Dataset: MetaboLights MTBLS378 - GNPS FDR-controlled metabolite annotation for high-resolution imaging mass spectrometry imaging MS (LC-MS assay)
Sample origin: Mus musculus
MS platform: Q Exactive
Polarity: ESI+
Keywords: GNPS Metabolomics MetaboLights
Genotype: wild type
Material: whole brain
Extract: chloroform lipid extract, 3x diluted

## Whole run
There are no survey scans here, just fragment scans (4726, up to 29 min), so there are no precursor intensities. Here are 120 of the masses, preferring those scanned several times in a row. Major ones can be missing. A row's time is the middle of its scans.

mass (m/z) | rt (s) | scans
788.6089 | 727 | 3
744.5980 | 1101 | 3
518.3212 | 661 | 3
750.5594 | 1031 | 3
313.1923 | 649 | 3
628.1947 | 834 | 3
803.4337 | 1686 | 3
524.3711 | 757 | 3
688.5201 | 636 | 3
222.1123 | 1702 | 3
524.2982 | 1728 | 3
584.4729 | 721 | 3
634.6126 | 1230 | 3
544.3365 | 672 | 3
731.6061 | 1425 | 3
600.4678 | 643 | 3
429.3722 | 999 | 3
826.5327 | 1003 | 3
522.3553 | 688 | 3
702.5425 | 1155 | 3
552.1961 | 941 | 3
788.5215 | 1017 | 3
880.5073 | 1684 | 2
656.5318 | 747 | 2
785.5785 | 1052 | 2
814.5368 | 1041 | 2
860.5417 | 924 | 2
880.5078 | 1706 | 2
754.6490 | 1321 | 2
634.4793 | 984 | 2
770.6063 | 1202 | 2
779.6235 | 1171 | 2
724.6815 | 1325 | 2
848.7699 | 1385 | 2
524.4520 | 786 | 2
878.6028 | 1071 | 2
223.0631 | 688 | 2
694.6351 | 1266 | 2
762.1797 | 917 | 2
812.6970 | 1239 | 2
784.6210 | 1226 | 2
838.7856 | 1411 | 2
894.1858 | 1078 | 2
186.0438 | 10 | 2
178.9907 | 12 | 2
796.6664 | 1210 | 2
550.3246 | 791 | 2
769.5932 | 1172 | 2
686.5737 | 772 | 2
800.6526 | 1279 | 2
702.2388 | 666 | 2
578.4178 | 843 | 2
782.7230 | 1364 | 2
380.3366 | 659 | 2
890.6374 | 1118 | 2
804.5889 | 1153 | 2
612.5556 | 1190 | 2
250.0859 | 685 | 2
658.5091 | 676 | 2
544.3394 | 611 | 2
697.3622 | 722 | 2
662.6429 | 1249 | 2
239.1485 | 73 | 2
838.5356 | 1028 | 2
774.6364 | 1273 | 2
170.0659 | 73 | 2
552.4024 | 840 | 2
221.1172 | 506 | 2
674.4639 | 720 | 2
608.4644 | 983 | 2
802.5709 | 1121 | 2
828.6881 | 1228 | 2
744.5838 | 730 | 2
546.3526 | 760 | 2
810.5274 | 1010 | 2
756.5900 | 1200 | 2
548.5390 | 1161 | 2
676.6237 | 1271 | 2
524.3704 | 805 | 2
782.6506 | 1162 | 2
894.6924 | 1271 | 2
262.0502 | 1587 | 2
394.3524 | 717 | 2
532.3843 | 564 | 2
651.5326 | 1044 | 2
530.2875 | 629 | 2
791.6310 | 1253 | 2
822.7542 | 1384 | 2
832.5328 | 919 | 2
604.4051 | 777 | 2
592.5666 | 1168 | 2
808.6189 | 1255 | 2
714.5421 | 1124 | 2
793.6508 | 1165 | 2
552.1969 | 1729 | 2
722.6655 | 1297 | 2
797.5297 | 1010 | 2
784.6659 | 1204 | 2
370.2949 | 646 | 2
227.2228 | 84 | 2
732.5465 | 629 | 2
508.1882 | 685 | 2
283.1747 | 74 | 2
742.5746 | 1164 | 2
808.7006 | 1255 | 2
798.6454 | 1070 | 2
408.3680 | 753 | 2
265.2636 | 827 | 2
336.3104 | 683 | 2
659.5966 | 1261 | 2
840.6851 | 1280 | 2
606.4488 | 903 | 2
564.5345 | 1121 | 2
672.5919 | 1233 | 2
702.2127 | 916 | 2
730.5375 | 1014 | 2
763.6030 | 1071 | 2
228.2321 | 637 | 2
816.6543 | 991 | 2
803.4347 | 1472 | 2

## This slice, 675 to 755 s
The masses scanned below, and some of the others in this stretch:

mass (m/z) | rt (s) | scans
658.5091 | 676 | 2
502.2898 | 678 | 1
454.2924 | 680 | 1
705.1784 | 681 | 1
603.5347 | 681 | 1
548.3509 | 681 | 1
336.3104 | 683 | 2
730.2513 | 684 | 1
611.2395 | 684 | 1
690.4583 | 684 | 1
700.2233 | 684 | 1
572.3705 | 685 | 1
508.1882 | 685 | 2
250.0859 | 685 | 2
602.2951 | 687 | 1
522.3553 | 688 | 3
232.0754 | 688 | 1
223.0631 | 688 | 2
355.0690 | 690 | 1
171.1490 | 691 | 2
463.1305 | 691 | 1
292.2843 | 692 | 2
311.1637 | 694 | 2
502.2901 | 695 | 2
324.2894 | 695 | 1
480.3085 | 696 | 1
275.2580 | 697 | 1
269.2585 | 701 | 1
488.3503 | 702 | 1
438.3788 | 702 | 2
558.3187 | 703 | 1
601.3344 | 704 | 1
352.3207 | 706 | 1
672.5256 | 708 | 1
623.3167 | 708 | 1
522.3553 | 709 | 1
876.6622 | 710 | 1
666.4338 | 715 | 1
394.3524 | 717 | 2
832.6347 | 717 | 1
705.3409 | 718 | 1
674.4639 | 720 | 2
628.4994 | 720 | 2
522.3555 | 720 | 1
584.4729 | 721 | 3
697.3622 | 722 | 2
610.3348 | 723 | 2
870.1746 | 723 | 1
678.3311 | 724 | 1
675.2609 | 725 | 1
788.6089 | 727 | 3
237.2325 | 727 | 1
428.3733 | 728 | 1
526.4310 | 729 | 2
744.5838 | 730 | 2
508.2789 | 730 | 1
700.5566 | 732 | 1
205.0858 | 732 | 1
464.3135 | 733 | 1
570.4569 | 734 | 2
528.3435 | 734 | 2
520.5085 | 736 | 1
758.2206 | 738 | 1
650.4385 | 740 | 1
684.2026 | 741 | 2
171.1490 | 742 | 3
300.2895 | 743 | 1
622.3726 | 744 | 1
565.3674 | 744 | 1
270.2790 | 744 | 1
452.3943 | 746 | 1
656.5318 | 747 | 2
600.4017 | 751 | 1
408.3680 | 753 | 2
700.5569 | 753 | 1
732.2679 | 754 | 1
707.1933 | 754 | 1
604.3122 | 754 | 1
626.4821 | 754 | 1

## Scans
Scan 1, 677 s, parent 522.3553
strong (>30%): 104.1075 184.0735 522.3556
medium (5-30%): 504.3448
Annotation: Level 3: LPC 18:1 | C26H52NO7P | [M+H]+.
Assigned peaks:
  104.1075 C5H14NO+
  504.3448 C26H51NO6P+ (H2O lost)
  522.3556 precursor

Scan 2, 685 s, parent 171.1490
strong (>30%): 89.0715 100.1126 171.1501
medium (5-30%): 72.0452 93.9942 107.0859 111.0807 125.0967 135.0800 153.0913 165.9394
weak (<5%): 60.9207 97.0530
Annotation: C9H19N2O+; most likely C9H18N2O as [M+H]+. No structure assigned. Estimated probability 0.89.
Ranked candidates for C9H18N2O [M+H]+:
  1-Cyclohexyl-3-ethylurea, CCNC(=O)NC1CCCCC1, p=11%
  2-amino-N-cyclohexylpropanamide, CC(N)C(=O)NC1CCCCC1, p=7%
  not listed, p=82%
Assigned peaks:
  72.0452 C3H6NO+ (C6H13N lost)
  89.0715 C3H9N2O+ (C6H10 lost)
  100.1126 C6H14N+ (C3H5NO lost)
  107.0859 C8H11+
  111.0807 C7H11O+ (C2H8N2 lost)
  125.0967 C8H13O+ (CH6N2 lost)
  171.1501 precursor

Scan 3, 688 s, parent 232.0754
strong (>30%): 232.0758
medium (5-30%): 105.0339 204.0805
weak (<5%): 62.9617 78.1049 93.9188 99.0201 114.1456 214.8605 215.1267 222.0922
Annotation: Composition C16H10NO+; not identified further. This ion alone may not settle the call. Estimated probability 0.94.
Assigned peaks:
  105.0339 C7H5O+
  204.0805 C15H10N+ (CO lost)
  232.0758 precursor

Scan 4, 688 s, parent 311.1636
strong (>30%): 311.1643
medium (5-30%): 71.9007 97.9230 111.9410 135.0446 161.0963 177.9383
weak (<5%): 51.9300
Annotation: Tentatively Avobenzone, COc1ccc(C(=O)CC(=O)c2ccc(C(C)(C)C)cc2)cc1 (C20H22O3, [M+H]+). Estimated probability 0.52. Class: Linear 1,3-diarylpropanoids.
Ranked candidates for C20H22O3 [M+H]+:
  Avobenzone, COc1ccc(C(=O)CC(=O)c2ccc(C(C)(C)C)cc2)cc1, p=52%
  not listed, p=48%
Assigned peaks:
  135.0446 C8H7O2+
  161.0963 C11H13O+
  311.1643 precursor

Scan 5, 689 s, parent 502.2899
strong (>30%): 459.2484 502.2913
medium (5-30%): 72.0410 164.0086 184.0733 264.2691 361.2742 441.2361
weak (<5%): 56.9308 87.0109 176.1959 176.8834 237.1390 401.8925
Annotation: Best ion formula, uncertain: C23H46NNaO7P+. Estimated probability 0.85. Class: Glycerophospholipids.
Assigned peaks:
  164.0086 C2H8NNaO4P+
  264.2691 C18H34N+
  441.2361 C21H39NaO6P+ (C2H7NO lost)
  459.2484 C21H41NaO7P+ (C2H5N lost)
  502.2913 precursor

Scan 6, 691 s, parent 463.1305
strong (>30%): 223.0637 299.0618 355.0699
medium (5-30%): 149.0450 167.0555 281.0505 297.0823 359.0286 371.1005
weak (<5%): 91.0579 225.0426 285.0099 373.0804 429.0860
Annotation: Formula: undetermined. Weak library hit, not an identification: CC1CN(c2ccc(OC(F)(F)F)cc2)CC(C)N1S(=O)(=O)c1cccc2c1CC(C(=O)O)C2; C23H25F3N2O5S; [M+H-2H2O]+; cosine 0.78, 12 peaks.

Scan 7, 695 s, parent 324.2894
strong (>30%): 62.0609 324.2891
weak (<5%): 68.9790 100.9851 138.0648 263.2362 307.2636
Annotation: Lipid: NAE 18:2 (C20H37NO2, [M+H]+).
Assigned peaks:
  62.0609 C2H8NO+
  307.2636 C20H35O2+ (NH3 lost)
  324.2891 precursor

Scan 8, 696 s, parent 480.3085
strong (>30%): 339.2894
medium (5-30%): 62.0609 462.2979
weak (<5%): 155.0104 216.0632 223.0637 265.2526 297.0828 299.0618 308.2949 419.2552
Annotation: lysophosphatidylethanolamine; LPE 18:1; C23H46NO7P; [M+H]+.
Assigned peaks:
  62.0609 C2H8NO+
  308.2949 C20H38NO+
  339.2894 C21H39O3+
  419.2552 C21H40O6P+ (C2H7NO lost)
  462.2979 C23H45NO6P+ (H2O lost)

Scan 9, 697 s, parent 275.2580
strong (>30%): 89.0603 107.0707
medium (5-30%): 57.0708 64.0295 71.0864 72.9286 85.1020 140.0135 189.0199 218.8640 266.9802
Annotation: Composition C16H35O3+; not identified further. This ion alone may not settle the call. Estimated probability 0.97.
Assigned peaks:
  57.0708 C4H9+
  71.0864 C5H11+
  85.1020 C6H13+
  107.0707 C4H11O3+

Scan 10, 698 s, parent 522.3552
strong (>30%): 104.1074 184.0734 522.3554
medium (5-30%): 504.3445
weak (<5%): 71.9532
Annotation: [M+H]+ of LPC 18:1, C26H52NO7P (rule-based lipid annotation).
Assigned peaks:
  104.1074 C5H14NO+
  504.3445 C26H51NO6P+ (H2O lost)
  522.3554 precursor

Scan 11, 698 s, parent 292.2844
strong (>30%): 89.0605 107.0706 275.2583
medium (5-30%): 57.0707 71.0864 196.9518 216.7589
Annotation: Tentatively 2-(2-dodecoxyethoxy)ethanol, CCCCCCCCCCCCOCCOCCO or a related isomer (C16H34O3, [M+NH4]+). Estimated probability 0.52. Class: Organooxygen compounds.
Assigned peaks:
  57.0707 C4H9+
  71.0864 C5H11+
  107.0706 C4H11O3+
  275.2583 C16H35O3+ (NH3 lost)

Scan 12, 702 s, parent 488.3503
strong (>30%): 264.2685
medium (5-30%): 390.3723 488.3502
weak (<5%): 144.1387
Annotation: Likely the lipid CerP 26:1;O2 (C26H52NO6P, [M+H-H2O]+). Estimated probability 0.87.
Assigned peaks:
  264.2685 C18H34N+
  390.3723 C26H48NO+ (H3PO4 lost)
  488.3502 precursor

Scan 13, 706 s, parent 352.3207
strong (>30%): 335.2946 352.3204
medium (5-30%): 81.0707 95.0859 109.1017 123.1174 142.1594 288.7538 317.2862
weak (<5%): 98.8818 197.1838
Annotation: Tentatively the lipid FA 22:3 (C22H38O2, [M+NH4]+). Estimated probability 0.64.
Assigned peaks:
  81.0707 C6H9+
  95.0859 C7H11+
  109.1017 C8H13+
  123.1174 C9H15+
  335.2946 C22H39O2+ (NH3 lost)
  352.3204 precursor

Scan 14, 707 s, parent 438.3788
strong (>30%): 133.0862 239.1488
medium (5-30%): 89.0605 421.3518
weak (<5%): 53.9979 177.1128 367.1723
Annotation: C23H52NO6+; most likely C23H48O6 as [M+NH4]+. No structure assigned. Estimated probability 0.97. Class: Organooxygen compounds.
Ranked candidates for C23H48O6 [M+NH4]+:
  2-[2-[2-[2-(2-tridecoxyethoxy)ethoxy]ethoxy]ethoxy]ethanol, CCCCCCCCCCCCCOCCOCCOCCOCCOCCO, p=16%
  CCCCCCCCCCCC(C)OCCOCCOCCOCCOCCO (in silico), p=8%
  CC(C)CC(C)CCCC(C)CCOCCOCCOCCOCCOCCO, p=3%
  not listed, p=73%
Assigned peaks:
  239.1488 C10H23O6+
  421.3518 C23H49O6+ (NH3 lost)

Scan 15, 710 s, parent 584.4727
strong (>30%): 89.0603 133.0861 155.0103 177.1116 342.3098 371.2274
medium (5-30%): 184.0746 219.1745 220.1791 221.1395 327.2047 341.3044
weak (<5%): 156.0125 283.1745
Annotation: C30H66NO9+; most likely C30H62O9 as [M+NH4]+. No structure assigned. A better scan would help confirm this. Estimated probability 0.71.
Ranked candidates for C30H62O9 [M+NH4]+:
  CCCCCCCCCCCCCCOCCOCCOCCOCCOCCOCCOCCOCCO, p=29%
  CCCCCCCCOCCOCCOCCOCCOCCOCCOCCOCCOCCCCCC, p=5%
  CCCCCCCOCCOCCOCCOCCOCCOCCOCCOCCOCCCCCCC, p=3%
  not listed, p=63%
Assigned peaks:
  89.0603 C4H9O2+
  133.0861 C6H13O3+
  177.1116 C8H17O4+
  219.1745 C15H23O+
  283.1745 C12H27O7+
  371.2274 C16H35O9+

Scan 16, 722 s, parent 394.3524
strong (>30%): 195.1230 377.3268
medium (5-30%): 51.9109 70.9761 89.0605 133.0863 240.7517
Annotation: C21H48NO5+; most likely C21H44O5 as [M+NH4]+. No structure assigned. Estimated probability 0.93. Class: Organooxygen compounds.
Ranked candidates for C21H44O5 [M+NH4]+:
  2-[2-[2-(2-tridecoxyethoxy)ethoxy]ethoxy]ethanol, CCCCCCCCCCCCCOCCOCCOCCOCCO, p=13%
  2-[2-[2-[2-(11-methyldodecoxy)ethoxy]ethoxy]ethoxy]ethanol, CC(C)CCCCCCCCCCOCCOCCOCCOCCO, p=3%
  not listed, p=84%
Assigned peaks:
  195.1230 C8H19O5+
  377.3268 C21H45O5+ (NH3 lost)

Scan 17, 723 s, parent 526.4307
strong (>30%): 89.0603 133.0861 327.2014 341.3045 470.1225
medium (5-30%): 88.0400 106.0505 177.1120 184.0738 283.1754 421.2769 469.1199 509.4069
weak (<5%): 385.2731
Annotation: C27H60NO8+; most likely C27H56O8 as [M+NH4]+. No structure assigned. Estimated probability 0.84. Class: Organooxygen compounds. A better scan would help confirm this.
Assigned peaks:
  283.1754 C12H27O7+
  327.2014 C14H31O8+
  509.4069 C27H57O8+ (NH3 lost)

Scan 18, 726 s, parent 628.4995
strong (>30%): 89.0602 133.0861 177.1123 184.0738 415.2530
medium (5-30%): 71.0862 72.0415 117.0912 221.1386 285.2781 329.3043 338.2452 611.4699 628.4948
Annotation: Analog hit: Polidocanol | CCCCCCCCCCCCOCCOCCOCCOCCOCCOCCOCCOCCOCCO | [M+NH4]+ | delta +28.0313 | +C2H4. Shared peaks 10, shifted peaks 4. Likely C32H66O10, observed as [M+NH4]+. The formula is firmer than the structure.
Assigned peaks:
  71.0862 C5H11+
  89.0602 C4H9O2+
  117.0912 C6H13O2+
  133.0861 C6H13O3+
  177.1123 C8H17O4+
  221.1386 C10H21O5+
  285.2781 C18H37O2+
  329.3043 C20H41O3+
  415.2530 C18H39O10+
  628.4948 precursor

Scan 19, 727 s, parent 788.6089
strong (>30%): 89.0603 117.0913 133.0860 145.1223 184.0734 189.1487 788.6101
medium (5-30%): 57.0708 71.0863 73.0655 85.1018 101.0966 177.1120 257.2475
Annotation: By mass alone: 145.1223 C8H17O2+, 133.0860 C6H13O3+, 117.0913 C6H13O2+, 101.0966 C6H13O+, 89.0603 C4H9O2+, 85.1018 C6H13+. Possible markers: 133.0860 (polyethylene glycol unit), 89.0603 (polyethylene glycol unit). Formula: undetermined. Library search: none.

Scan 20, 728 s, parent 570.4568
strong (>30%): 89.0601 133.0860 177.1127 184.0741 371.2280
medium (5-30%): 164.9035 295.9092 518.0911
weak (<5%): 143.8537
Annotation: By mass alone: 133.0860 C6H13O3+, 89.0601 C4H9O2+. Possible markers: 133.0860 (polyethylene glycol unit), 89.0601 (polyethylene glycol unit). Formula: undetermined. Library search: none.

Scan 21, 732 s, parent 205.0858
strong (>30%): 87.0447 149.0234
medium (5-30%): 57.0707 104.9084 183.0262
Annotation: Likely Monobutyl phthalate, CCCCOC(=O)c1ccccc1C(=O)O or a close isomer (C12H14O4, [M+H-H2O]+). Estimated probability 0.80.
Ranked candidates for C12H14O4 [M+H-H2O]+:
  Monobutyl phthalate, CCCCOC(=O)c1ccccc1C(=O)O, p=37%
  not listed, p=63%
Assigned peaks:
  57.0707 C4H9+
  87.0447 C4H7O2+
  149.0234 C8H5O3+ (C4H8 lost)

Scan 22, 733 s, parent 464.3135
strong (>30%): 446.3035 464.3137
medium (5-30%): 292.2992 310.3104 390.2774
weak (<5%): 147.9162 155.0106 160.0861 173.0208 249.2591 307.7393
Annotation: Lipid LPE O-18:2 (C23H46NO6P, [M+H]+); chains and positions are not fixed. Estimated probability 0.95.
Assigned peaks:
  155.0106 C3H8O5P+
  173.0208 C3H10O6P+
  292.2992 C20H38N+
  310.3104 C20H40NO+
  390.2774 C20H41NO4P+ (C3H6O2 lost)
  446.3035 C23H45NO5P+ (H2O lost)
  464.3137 precursor

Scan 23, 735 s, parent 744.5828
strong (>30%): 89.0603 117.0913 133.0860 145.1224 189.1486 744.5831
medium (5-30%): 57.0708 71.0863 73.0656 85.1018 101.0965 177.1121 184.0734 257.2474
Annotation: C38H82NO12+; most likely C38H78O12 as [M+NH4]+. No structure assigned. Estimated probability 0.90. Class: Organooxygen compounds.
Ranked candidates for C38H78O12 [M+NH4]+:
  CCCCCCCCCCCCOCCOCCOCCOCCOCCOCCOCCOCCOCCOCCOCCOCCCC, p=50%
  CCCCCCCCCCCCCCCCOCCOCCOCCOCCOCCOCCOCCOCCOCCOCCOCCO, p=4%
  not listed, p=46%
Assigned peaks:
  57.0708 C4H9+
  71.0863 C5H11+
  73.0656 C4H9O+
  85.1018 C6H13+
  89.0603 C4H9O2+
  101.0965 C6H13O+
  117.0913 C6H13O2+
  133.0860 C6H13O3+
  145.1224 C8H17O2+
  177.1121 C8H17O4+
  189.1486 C10H21O3+
  257.2474 C16H33O2+
  744.5831 precursor

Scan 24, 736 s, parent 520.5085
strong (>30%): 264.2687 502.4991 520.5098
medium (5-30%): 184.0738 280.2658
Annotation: Composition C34H66NO2+; not identified further. Estimated probability 1.00.
Assigned peaks:
  264.2687 C18H34N+
  502.4991 C34H64NO+ (H2O lost)
  520.5098 precursor

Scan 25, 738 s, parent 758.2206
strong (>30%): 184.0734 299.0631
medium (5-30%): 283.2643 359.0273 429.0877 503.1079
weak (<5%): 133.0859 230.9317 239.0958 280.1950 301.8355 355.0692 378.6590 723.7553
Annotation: Likely siloxane background ion. Estimated probability 0.95.

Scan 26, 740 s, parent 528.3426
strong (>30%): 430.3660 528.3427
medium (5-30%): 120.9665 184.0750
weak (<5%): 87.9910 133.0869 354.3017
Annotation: Lipid CerP 26:1;O2 (C26H52NO6P, [M+Na]+); chains and positions are not fixed. Estimated probability 0.96.
Assigned peaks:
  430.3660 C26H49NNaO2+ (H3PO4 lost)
  528.3427 precursor

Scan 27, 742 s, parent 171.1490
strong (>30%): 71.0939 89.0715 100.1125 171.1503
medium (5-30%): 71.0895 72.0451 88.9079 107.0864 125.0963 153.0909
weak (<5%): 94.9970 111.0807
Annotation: C9H19N2O+; most likely C9H18N2O as [M+H]+. No structure assigned. Estimated probability 0.93.
Ranked candidates for C9H18N2O [M+H]+:
  2-amino-N-cyclohexylpropanamide, CC(N)C(=O)NC1CCCCC1, p=6%
  1-Cyclohexyl-3-ethylurea, CCNC(=O)NC1CCCCC1, p=4%
  not listed, p=90%
Assigned peaks:
  72.0451 C3H6NO+ (C6H13N lost)
  89.0715 C3H9N2O+ (C6H10 lost)
  100.1125 C6H14N+ (C3H5NO lost)
  107.0864 C8H11+
  111.0807 C7H11O+ (C2H8N2 lost)
  125.0963 C8H13O+ (CH6N2 lost)
  171.1503 precursor

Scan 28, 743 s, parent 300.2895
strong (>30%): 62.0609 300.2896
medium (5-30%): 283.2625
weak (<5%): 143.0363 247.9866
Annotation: NAE 16:0, C18H37NO2, [M+H]+; N-acylethanolamine by its class-specific fragments.
Assigned peaks:
  62.0609 C2H8NO+
  283.2625 C18H35O2+ (NH3 lost)
  300.2896 precursor

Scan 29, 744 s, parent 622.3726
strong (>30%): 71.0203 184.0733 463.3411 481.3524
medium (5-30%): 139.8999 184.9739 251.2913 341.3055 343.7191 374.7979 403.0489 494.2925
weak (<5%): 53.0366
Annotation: Best ion formula, uncertain: C30H57NO10P+. A better scan would help confirm this. Estimated probability 0.85.
Assigned peaks:
  341.3055 C21H41O3+
  463.3411 C28H47O5+
  481.3524 C28H49O6+

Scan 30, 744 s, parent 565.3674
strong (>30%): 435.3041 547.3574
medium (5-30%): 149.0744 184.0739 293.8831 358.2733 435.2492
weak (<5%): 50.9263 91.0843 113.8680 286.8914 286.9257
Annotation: C31H53N2O5S+; most likely C31H52N2O5S as [M+H]+. No structure assigned. Estimated probability 0.93. Class: Fatty Acyls.
Assigned peaks:
  149.0744 C5H13N2OS+
  358.2733 C23H36NO2+
  435.3041 C25H43N2O2S+
  547.3574 C31H51N2O4S+ (H2O lost)

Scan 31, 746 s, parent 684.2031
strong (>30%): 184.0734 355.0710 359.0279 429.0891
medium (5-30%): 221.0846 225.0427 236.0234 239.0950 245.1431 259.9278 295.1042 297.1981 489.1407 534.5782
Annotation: Likely siloxane background ion. Estimated probability 0.95.

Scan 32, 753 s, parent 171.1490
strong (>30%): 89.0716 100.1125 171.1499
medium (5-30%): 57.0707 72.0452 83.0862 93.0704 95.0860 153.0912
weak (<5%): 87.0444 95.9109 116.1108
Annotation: C9H19N2O+; most likely C9H18N2O as [M+H]+. No structure assigned. Estimated probability 0.93.
Ranked candidates for C9H18N2O [M+H]+:
  1-Cyclohexyl-3-ethylurea, CCNC(=O)NC1CCCCC1, p=11%
  2-amino-N-cyclohexylpropanamide, CC(N)C(=O)NC1CCCCC1, p=7%
  not listed, p=82%
Assigned peaks:
  57.0707 C4H9+
  72.0452 C3H6NO+ (C6H13N lost)
  83.0862 C6H11+ (C3H8N2O lost)
  89.0716 C3H9N2O+ (C6H10 lost)
  93.0704 C7H9+
  95.0860 C7H11+ (C2H8N2O lost)
  100.1125 C6H14N+ (C3H5NO lost)
  171.1499 precursor

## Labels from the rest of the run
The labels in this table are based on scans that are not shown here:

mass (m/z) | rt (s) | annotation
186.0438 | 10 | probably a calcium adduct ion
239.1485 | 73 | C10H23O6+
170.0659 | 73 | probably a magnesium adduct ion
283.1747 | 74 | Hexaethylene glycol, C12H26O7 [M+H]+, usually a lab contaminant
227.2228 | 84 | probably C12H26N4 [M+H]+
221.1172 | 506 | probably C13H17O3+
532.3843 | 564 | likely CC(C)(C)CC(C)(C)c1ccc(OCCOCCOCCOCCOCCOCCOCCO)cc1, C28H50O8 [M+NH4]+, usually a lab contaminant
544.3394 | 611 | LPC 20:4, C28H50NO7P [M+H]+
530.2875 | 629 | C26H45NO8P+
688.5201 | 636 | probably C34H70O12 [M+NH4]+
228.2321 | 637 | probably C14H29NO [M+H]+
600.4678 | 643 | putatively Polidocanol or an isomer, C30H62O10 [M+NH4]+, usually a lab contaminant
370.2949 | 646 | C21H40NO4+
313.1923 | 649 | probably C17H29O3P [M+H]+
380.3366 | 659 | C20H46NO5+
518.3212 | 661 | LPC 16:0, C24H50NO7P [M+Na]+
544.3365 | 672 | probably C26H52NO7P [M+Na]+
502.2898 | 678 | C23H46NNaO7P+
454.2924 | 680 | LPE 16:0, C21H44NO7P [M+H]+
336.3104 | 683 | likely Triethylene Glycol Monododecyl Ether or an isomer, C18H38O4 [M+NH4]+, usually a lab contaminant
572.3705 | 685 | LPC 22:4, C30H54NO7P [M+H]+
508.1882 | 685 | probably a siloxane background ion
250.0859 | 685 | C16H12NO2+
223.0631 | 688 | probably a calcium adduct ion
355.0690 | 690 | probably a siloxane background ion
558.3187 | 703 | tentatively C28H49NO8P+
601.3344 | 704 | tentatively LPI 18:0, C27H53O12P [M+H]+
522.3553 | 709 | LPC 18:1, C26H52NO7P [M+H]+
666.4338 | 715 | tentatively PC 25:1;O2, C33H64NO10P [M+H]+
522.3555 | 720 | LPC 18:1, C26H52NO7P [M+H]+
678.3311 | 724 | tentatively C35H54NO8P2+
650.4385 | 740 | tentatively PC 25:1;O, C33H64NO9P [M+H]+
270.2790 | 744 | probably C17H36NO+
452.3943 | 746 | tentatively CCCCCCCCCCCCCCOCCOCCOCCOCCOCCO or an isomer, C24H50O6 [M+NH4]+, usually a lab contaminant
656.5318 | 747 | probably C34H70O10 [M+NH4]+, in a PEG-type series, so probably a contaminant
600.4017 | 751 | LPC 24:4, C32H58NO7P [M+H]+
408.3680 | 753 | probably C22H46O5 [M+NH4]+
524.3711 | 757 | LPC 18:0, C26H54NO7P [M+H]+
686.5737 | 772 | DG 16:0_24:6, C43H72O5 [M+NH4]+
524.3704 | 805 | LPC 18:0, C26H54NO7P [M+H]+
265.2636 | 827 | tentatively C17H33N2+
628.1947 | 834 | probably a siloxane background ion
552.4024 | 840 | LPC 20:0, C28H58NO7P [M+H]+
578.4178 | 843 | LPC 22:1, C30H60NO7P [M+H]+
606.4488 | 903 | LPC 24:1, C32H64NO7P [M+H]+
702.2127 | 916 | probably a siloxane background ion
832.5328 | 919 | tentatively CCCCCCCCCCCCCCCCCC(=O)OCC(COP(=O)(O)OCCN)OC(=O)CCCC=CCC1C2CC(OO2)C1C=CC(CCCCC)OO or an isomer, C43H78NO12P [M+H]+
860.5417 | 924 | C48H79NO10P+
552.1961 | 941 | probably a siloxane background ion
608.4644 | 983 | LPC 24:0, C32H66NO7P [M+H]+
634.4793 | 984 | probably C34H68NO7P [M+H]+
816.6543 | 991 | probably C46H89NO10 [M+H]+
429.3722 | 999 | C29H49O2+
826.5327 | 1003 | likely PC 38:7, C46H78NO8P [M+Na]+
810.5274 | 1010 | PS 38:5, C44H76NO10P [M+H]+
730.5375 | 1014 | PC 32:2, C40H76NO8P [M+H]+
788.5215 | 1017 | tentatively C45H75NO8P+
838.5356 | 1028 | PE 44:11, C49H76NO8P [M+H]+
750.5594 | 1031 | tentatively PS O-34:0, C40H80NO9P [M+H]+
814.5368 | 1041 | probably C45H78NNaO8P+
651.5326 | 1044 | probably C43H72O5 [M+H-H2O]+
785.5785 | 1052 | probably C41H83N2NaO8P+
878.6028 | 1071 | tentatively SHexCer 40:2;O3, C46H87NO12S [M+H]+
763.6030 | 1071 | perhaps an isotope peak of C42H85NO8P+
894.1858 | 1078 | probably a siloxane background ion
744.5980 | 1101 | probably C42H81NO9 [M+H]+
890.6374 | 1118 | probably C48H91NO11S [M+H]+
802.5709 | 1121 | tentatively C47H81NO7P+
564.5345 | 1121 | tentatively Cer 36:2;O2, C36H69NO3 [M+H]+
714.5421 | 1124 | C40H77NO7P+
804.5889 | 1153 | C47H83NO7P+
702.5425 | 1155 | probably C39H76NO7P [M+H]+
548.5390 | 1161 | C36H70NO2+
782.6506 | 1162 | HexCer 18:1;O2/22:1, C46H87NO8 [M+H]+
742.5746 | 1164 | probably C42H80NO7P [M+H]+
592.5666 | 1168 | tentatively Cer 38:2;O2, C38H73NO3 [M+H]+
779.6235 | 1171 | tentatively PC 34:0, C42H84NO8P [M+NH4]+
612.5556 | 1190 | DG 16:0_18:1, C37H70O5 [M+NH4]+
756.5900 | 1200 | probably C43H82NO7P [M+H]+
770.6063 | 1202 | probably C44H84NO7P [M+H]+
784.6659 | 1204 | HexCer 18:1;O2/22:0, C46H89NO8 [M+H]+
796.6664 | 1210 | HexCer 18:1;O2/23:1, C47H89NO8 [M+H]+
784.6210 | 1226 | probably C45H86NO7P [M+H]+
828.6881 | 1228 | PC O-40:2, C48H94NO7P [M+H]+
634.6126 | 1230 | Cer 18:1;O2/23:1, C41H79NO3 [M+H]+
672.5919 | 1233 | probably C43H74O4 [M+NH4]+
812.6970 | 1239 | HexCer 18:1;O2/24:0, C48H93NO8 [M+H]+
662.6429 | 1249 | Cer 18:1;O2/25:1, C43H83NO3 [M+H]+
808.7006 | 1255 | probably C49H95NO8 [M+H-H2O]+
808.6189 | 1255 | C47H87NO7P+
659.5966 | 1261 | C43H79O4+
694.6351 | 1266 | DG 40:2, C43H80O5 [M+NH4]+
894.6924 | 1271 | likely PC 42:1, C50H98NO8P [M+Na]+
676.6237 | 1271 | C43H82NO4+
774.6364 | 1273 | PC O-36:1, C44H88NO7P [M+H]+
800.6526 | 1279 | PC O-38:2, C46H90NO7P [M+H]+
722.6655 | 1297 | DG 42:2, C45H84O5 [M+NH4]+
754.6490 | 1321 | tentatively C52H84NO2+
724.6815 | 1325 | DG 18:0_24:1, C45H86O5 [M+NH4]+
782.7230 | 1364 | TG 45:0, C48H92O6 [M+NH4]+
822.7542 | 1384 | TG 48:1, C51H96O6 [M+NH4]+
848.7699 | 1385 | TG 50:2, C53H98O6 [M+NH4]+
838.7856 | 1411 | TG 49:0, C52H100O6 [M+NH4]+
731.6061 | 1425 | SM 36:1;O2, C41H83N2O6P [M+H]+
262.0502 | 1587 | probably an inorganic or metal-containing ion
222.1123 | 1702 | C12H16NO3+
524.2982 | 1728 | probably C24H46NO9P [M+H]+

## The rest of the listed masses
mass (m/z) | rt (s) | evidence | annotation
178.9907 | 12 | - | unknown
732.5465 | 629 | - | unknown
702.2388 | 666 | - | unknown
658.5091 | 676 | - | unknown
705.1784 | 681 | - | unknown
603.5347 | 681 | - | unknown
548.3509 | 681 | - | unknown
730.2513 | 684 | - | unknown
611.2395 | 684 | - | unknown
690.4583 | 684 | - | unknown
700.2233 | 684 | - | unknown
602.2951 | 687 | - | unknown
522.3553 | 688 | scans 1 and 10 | LPC 18:1, C26H52NO7P [M+H]+
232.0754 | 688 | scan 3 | probably C16H10NO+
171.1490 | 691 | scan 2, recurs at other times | probably C9H18N2O [M+H]+ (perhaps background, or a peak's tail)
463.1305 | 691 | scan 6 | unknown
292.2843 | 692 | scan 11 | tentatively 2-(2-dodecoxyethoxy)ethanol or an isomer, C16H34O3 [M+NH4]+, usually a lab contaminant
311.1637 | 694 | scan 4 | tentatively Avobenzone, C20H22O3 [M+H]+
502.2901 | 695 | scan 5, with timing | probably [M+Na]+ of the molecule that gives 480.3085 (LPE 18:1)
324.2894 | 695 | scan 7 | NAE 18:2, C20H37NO2 [M+H]+
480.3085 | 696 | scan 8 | LPE 18:1, C23H46NO7P [M+H]+
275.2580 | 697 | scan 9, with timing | probably [M+H]+ of the molecule that gives 292.2843 (tentatively 2-(2-dodecoxyethoxy)ethanol or an isomer), usually a lab contaminant
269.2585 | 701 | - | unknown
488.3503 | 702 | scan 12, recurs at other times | likely CerP 26:1;O2, C26H52NO6P [M+H-H2O]+, often an added standard (perhaps background, or a peak's tail)
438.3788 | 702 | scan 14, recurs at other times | probably C23H48O6 [M+NH4]+ (perhaps background, or a peak's tail)
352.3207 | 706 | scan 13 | tentatively FA 22:3, C22H38O2 [M+NH4]+
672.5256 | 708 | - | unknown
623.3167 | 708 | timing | probably [M+Na]+ of the molecule that gives 601.3344 (tentatively LPI 18:0)
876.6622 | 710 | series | probably a PEG-type polymer or detergent, in a series 44.026 Da apart in neutral mass
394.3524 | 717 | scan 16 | probably C21H44O5 [M+NH4]+
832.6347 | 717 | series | probably a PEG-type polymer or detergent, in a series 44.026 Da apart in neutral mass
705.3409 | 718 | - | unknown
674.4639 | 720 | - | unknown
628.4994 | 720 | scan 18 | probably C32H66O10 [M+NH4]+
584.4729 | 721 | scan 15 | probably C30H62O9 [M+NH4]+
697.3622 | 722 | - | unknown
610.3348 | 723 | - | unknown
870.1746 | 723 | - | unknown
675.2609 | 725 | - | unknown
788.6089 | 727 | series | probably a PEG-type polymer or detergent, in a series 44.026 Da apart in neutral mass
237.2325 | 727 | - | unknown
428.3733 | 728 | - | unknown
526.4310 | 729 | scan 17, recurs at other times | probably C27H56O8 [M+NH4]+ (perhaps background, or a peak's tail)
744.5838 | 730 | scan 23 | probably C38H78O12 [M+NH4]+, in a PEG-type series, so probably a contaminant
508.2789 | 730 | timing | probably [M+2Na-H]+ of the molecule that gives 464.3135 (LPE O-18:2)
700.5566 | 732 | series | probably a PEG-type polymer or detergent, in a series 44.026 Da apart in neutral mass
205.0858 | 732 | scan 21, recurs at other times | likely Monobutyl phthalate or an isomer, C12H14O4 [M+H-H2O]+, usually a lab contaminant (perhaps background, or a peak's tail)
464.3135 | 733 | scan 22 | LPE O-18:2, C23H46NO6P [M+H]+
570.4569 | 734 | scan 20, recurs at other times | unknown (perhaps background, or a peak's tail)
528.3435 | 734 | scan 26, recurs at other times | CerP 26:1;O2, C26H52NO6P [M+Na]+ (perhaps background, or a peak's tail)
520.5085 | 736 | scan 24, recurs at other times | C34H66NO2+ (perhaps background, or a peak's tail)
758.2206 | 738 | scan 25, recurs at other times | probably a siloxane background ion (perhaps background, or a peak's tail)
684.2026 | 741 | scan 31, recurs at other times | probably a siloxane background ion (perhaps background, or a peak's tail)
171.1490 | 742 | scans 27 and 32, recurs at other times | probably C9H18N2O [M+H]+ (perhaps background, or a peak's tail)
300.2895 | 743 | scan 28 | NAE 16:0, C18H37NO2 [M+H]+
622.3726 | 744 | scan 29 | tentatively C30H57NO10P+
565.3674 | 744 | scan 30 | probably C31H52N2O5S [M+H]+
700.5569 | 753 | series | probably a PEG-type polymer or detergent, in a series 44.026 Da apart in neutral mass
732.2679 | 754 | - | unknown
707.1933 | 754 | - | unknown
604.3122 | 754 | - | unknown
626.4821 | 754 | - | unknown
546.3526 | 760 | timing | probably [M+Na]+ of the molecule that gives 524.3711 (LPC 18:0)
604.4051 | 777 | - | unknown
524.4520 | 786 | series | probably a PEG-type polymer or detergent, in a series 44.026 Da apart in neutral mass
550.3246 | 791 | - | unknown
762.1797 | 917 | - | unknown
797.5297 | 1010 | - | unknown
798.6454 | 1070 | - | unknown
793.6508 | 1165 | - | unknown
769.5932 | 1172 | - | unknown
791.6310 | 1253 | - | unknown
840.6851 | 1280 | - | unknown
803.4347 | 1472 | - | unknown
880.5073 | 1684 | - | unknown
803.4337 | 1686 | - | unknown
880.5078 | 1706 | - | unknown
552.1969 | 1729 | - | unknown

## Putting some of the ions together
- At 692 s, 2 masses probably come from one molecule, tentatively 2-(2-dodecoxyethoxy)ethanol or an isomer (C16H34O3), usually a lab contaminant: 292.2843 [M+NH4]+ and 275.2580 [M+H]+.
- At 696 s, 2 masses probably come from one molecule, LPE 18:1 (C23H46NO7P): 480.3085 [M+H]+ and 502.2901 [M+Na]+.
- At 704 s, 2 masses probably come from one molecule, tentatively LPI 18:0 (C27H53O12P): 601.3344 [M+H]+ and 623.3167 [M+Na]+.
- At 733 s, 2 masses probably come from one molecule, LPE O-18:2 (C23H46NO6P): 464.3135 [M+H]+ and 508.2789 [M+2Na-H]+.
- At 757 s, 2 masses probably come from one molecule, LPC 18:0 (C26H54NO7P): 524.3711 [M+H]+ and 546.3526 [M+Na]+.